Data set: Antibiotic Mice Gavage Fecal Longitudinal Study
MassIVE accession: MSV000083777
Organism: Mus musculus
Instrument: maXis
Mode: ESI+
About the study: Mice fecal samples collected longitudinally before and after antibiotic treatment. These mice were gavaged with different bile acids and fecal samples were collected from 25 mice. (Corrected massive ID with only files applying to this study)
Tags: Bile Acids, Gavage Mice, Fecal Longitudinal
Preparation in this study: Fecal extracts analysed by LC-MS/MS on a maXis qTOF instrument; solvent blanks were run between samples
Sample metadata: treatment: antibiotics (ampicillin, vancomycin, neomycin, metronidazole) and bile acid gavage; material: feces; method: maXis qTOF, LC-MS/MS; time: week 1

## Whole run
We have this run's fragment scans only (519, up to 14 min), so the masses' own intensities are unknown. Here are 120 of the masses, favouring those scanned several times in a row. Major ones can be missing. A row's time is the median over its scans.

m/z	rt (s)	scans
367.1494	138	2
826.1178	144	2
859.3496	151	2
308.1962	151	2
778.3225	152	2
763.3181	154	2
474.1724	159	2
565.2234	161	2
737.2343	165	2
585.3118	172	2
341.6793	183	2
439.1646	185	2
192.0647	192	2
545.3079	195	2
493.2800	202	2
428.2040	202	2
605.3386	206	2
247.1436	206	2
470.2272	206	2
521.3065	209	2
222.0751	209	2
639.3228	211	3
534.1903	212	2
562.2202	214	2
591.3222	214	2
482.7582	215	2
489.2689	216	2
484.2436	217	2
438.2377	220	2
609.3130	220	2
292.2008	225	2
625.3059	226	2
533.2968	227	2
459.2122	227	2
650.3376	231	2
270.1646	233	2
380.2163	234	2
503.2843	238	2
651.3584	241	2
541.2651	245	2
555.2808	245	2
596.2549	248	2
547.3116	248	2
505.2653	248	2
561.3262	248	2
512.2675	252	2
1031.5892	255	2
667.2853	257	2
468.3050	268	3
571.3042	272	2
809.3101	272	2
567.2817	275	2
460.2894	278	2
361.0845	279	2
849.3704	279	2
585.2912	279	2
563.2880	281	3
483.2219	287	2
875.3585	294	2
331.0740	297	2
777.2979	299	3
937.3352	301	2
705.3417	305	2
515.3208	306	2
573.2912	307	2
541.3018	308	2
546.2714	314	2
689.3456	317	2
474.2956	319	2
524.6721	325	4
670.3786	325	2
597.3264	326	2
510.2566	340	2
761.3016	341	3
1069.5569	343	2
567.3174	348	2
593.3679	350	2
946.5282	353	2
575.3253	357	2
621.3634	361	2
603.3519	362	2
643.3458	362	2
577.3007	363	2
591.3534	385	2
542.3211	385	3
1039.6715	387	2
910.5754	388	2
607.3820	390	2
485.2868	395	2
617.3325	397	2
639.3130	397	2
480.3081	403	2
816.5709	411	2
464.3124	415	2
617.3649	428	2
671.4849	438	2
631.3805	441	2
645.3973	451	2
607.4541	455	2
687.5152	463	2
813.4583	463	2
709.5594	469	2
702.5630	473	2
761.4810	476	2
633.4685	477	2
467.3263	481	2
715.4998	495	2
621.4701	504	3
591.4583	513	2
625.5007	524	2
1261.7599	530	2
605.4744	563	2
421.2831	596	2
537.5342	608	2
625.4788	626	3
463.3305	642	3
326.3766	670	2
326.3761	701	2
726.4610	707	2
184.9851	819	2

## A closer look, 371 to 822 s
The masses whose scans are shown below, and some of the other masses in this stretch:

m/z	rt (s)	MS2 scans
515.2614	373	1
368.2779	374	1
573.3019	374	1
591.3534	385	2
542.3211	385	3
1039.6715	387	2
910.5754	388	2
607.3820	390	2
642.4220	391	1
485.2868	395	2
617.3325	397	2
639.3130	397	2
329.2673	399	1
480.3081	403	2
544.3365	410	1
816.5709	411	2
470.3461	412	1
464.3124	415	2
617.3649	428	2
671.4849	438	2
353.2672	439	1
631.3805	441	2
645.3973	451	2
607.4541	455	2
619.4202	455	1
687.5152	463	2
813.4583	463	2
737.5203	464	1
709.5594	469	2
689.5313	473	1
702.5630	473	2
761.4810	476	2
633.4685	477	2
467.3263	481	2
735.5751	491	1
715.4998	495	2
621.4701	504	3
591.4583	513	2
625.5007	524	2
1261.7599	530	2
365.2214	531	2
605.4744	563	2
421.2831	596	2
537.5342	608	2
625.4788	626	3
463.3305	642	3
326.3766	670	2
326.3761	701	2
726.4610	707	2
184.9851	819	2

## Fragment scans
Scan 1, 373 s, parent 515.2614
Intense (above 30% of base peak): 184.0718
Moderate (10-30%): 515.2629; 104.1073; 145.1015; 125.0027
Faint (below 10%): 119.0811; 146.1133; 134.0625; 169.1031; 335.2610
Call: Small ions: 145.1015 C11H13+, 119.0811 C4H11N2O2+, 104.1073 C5H14NO+.

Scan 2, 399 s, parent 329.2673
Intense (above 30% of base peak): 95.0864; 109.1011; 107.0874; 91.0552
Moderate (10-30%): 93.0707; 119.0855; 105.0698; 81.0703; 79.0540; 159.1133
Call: Ion formula probably C19H37O4+. The call may need more than this one scan.
Fragment ions: 79.0540: C6H7+; 81.0703: C6H9+; 91.0552: C7H7+; 93.0707: C7H9+; 95.0864: C7H11+; 105.0698: C8H9+; 109.1011: C8H13+; 119.0855: C9H11+

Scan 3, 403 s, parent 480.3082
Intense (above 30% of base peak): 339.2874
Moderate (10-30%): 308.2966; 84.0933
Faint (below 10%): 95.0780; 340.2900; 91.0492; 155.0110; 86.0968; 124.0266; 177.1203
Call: Lipid: LPE 18:1 (C23H46NO7P, [M+H]+). Double-bond position and branching are not determined.
Fragment ions: 155.0110: C3H8O5P+

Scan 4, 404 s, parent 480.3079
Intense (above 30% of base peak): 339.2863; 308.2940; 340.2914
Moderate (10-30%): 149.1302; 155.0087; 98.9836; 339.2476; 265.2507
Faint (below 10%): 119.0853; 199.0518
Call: Composition C23H47NO7P+; not identified further. A better scan would help confirm this.

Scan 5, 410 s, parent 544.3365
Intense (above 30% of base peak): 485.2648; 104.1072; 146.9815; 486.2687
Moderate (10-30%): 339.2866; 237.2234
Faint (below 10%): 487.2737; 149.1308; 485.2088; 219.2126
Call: Ion C26H52NNaO7P+, likely [M+Na]+ of C26H52NO7P; structure open. Likely class: Glycerophospholipids.
Fragment ions: 104.1072: C5H14NO+; 146.9815: C2H5NaO4P+; 339.2866: C19H40NaO3+; 485.2648: C23H43NaO7P+ loss of C3H9N

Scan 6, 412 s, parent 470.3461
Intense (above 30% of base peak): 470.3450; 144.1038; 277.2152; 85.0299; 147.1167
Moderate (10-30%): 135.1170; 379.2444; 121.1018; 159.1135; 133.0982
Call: Ion formula probably C26H48NO6+.

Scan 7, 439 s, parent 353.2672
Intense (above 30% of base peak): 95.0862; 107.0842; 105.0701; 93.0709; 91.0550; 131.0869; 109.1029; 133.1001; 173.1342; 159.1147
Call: Composition C21H37O4+; not identified further. A better scan would help confirm this.

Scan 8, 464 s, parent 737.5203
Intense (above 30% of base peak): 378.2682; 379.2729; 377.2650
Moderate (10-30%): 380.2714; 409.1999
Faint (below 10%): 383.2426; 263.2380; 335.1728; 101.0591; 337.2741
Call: Formula candidates: C41H74N2O7P+ 0.15.

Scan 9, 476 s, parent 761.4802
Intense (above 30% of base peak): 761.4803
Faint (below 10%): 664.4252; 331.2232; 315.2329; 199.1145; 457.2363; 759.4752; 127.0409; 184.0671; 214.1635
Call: Ion C42H66N4NaO7+, likely [M+Na]+ of C42H66N4O7; structure open. Likely class: Carboxylic acids and derivatives. This ion alone may not settle the call.
Fragment ions: 127.0409: C9H5N+•; 315.2329: C21H31O2+; 457.2363: C28H34NaO4+

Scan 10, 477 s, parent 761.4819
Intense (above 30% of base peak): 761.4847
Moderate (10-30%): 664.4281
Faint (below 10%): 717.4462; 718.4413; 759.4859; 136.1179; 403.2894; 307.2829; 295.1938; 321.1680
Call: Ion C42H66N4NaO7+, likely [M+Na]+ of C42H66N4O7; structure open. Likely class: Carboxylic acids and derivatives. This ion alone may not settle the call.
Fragment ions: 295.1938: C20H25NO+•; 307.2829: C16H36N4Na+; 403.2894: C17H40N4NaO5+; 664.4281: C37H59N3NaO6+ loss of C5H7NO; 717.4462: C41H62N2NaO7+ loss of CH4N2; 718.4413: C40H61N3NaO7+ loss of C2H5N; 761.4847: C42H66N4NaO7+ (precursor)

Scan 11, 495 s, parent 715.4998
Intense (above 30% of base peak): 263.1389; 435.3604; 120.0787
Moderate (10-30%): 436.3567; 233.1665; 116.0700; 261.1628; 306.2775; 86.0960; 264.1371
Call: Ion C40H67N4O7+, likely [M+H]+ of C40H66N4O7; structure open. Likely class: Polypeptides.
Fragment ions: 86.0960: C5H12N+; 116.0700: C5H10NO2+; 261.1628: C20H21+; 263.1389: C14H19N2O3+; 306.2775: C18H34N4+•; 436.3567: C30H46NO+

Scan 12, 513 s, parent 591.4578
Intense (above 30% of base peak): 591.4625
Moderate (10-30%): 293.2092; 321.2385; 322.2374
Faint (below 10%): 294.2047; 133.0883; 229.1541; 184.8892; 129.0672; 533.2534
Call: Ion formula probably C34H64NaO6+. A better scan would help confirm this.
Fragment ions: 293.2092: C16H30NaO3+; 321.2385: C18H34NaO3+; 591.4625: C34H64NaO6+ (precursor)

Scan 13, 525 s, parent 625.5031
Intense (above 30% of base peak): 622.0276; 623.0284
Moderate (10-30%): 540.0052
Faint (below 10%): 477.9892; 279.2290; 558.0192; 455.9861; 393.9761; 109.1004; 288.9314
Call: Ion formula probably C37H69O7+. This ion alone may not settle the call. Much of the strong signal is not assigned to this ion.

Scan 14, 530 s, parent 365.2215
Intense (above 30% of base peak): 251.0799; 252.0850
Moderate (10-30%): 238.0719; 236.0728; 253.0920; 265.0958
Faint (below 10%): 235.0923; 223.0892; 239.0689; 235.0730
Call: Composition C23H29N2O2+; not identified further. A better scan would help confirm this.

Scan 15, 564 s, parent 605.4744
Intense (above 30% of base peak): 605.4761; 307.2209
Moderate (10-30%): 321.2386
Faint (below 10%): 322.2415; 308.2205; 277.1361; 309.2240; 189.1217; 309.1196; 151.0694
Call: Ion formula probably C35H66NaO6+. A better scan would help confirm this.

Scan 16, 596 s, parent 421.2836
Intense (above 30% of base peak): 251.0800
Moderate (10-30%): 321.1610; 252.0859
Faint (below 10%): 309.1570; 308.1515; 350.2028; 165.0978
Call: Composition C27H37N2O2+; not identified further. A better scan would help confirm this.

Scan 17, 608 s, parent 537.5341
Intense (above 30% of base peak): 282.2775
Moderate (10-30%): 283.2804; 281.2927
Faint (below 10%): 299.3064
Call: Composition C34H69N2O2+; not identified further. A better scan would help confirm this.

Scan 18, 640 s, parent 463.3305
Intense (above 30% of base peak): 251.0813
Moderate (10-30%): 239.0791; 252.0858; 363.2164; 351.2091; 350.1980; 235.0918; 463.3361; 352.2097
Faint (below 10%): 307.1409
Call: Ion C30H43N2O2+, likely [M+H]+ of C30H42N2O2; structure open. Likely class: Anthracenes. A better scan would help confirm this.
Candidates for C30H42N2O2 [M+H]+, with the chance of each: 1,4-bis(2-ethylhexylamino)anthracene-9,10-dione, CCCCC(CC)CNc1ccc(NCC(CC)CCCC)c2c1C(=O)c1ccccc1C2=O: 15%; 1,4-bis(octylamino)anthracene-9,10-dione, CCCCCCCCNc1ccc(NCCCCCCCC)c2c1C(=O)c1ccccc1C2=O: 12%; other: 73%
Fragment ions: 251.0813: C15H11N2O2+; 350.1980: C22H26N2O2+•; 463.3361: C30H43N2O2+ (precursor)

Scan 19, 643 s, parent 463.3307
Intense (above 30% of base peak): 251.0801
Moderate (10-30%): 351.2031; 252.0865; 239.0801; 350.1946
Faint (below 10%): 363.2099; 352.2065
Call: Composition C30H43N2O2+; not identified further. A better scan would help confirm this.

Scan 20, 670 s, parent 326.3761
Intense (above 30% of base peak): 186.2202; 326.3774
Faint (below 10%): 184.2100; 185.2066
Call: Ion formula probably C22H48N+. A better scan would help confirm this.

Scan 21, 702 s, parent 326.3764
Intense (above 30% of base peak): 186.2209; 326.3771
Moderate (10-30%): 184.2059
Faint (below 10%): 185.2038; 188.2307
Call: [M]+ of C22H48N; probably Didecyl-dimethylammonium, CCCCCCCCCC[N+](C)(C)CCCCCCCCCC or a near isomer.
Candidates for C22H48N [M]+, with the chance of each: Didecyl-dimethylammonium, CCCCCCCCCC[N+](C)(C)CCCCCCCCCC: 48%; other: 52%
Fragment ions: 184.2059: C12H26N+; 186.2209: C12H28N+; 326.3771: C22H48N+ (precursor)

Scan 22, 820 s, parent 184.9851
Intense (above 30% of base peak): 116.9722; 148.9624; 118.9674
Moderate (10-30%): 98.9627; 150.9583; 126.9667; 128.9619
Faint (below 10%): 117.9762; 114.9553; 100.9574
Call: Reads as inorganic or metal-containing ion.

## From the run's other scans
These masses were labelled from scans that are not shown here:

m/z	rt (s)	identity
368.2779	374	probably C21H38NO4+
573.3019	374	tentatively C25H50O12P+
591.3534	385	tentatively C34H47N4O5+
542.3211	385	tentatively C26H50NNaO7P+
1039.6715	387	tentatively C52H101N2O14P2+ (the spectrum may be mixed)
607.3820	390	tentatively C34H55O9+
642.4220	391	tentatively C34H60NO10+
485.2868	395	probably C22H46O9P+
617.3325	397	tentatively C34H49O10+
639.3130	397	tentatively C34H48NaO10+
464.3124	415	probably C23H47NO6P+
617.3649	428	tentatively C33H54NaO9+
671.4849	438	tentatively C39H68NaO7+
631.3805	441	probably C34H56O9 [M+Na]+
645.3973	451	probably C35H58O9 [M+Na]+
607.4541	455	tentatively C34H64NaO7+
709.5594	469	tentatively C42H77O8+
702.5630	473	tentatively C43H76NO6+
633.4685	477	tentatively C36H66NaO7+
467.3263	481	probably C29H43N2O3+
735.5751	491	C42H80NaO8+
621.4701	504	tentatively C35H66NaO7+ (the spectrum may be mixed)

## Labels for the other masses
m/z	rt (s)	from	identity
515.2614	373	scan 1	unknown
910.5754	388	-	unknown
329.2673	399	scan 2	tentatively C19H37O4+
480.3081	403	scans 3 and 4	LPE 18:1, C23H46NO7P [M+H]+
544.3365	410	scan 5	probably C26H52NO7P [M+Na]+
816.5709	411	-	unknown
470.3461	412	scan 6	tentatively C26H48NO6+
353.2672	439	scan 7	probably C21H37O4+
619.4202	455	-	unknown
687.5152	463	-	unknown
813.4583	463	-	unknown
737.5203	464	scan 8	unknown
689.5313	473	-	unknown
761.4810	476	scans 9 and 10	probably C42H66N4O7 [M+Na]+
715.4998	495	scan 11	probably C40H66N4O7 [M+H]+
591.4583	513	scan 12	tentatively C34H64NaO6+
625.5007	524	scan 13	tentatively C37H69O7+ (the spectrum may be mixed)
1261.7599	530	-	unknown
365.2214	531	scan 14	probably C23H29N2O2+
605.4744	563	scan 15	tentatively C35H66NaO6+
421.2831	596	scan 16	probably C27H37N2O2+
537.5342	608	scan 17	probably C34H69N2O2+
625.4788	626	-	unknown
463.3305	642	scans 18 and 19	probably C30H42N2O2 [M+H]+
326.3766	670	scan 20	tentatively C22H48N+
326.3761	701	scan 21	likely Didecyl-dimethylammonium or an isomer, C22H48N [M]+, usually a lab contaminant
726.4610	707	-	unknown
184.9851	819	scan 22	probably an inorganic or metal-containing ion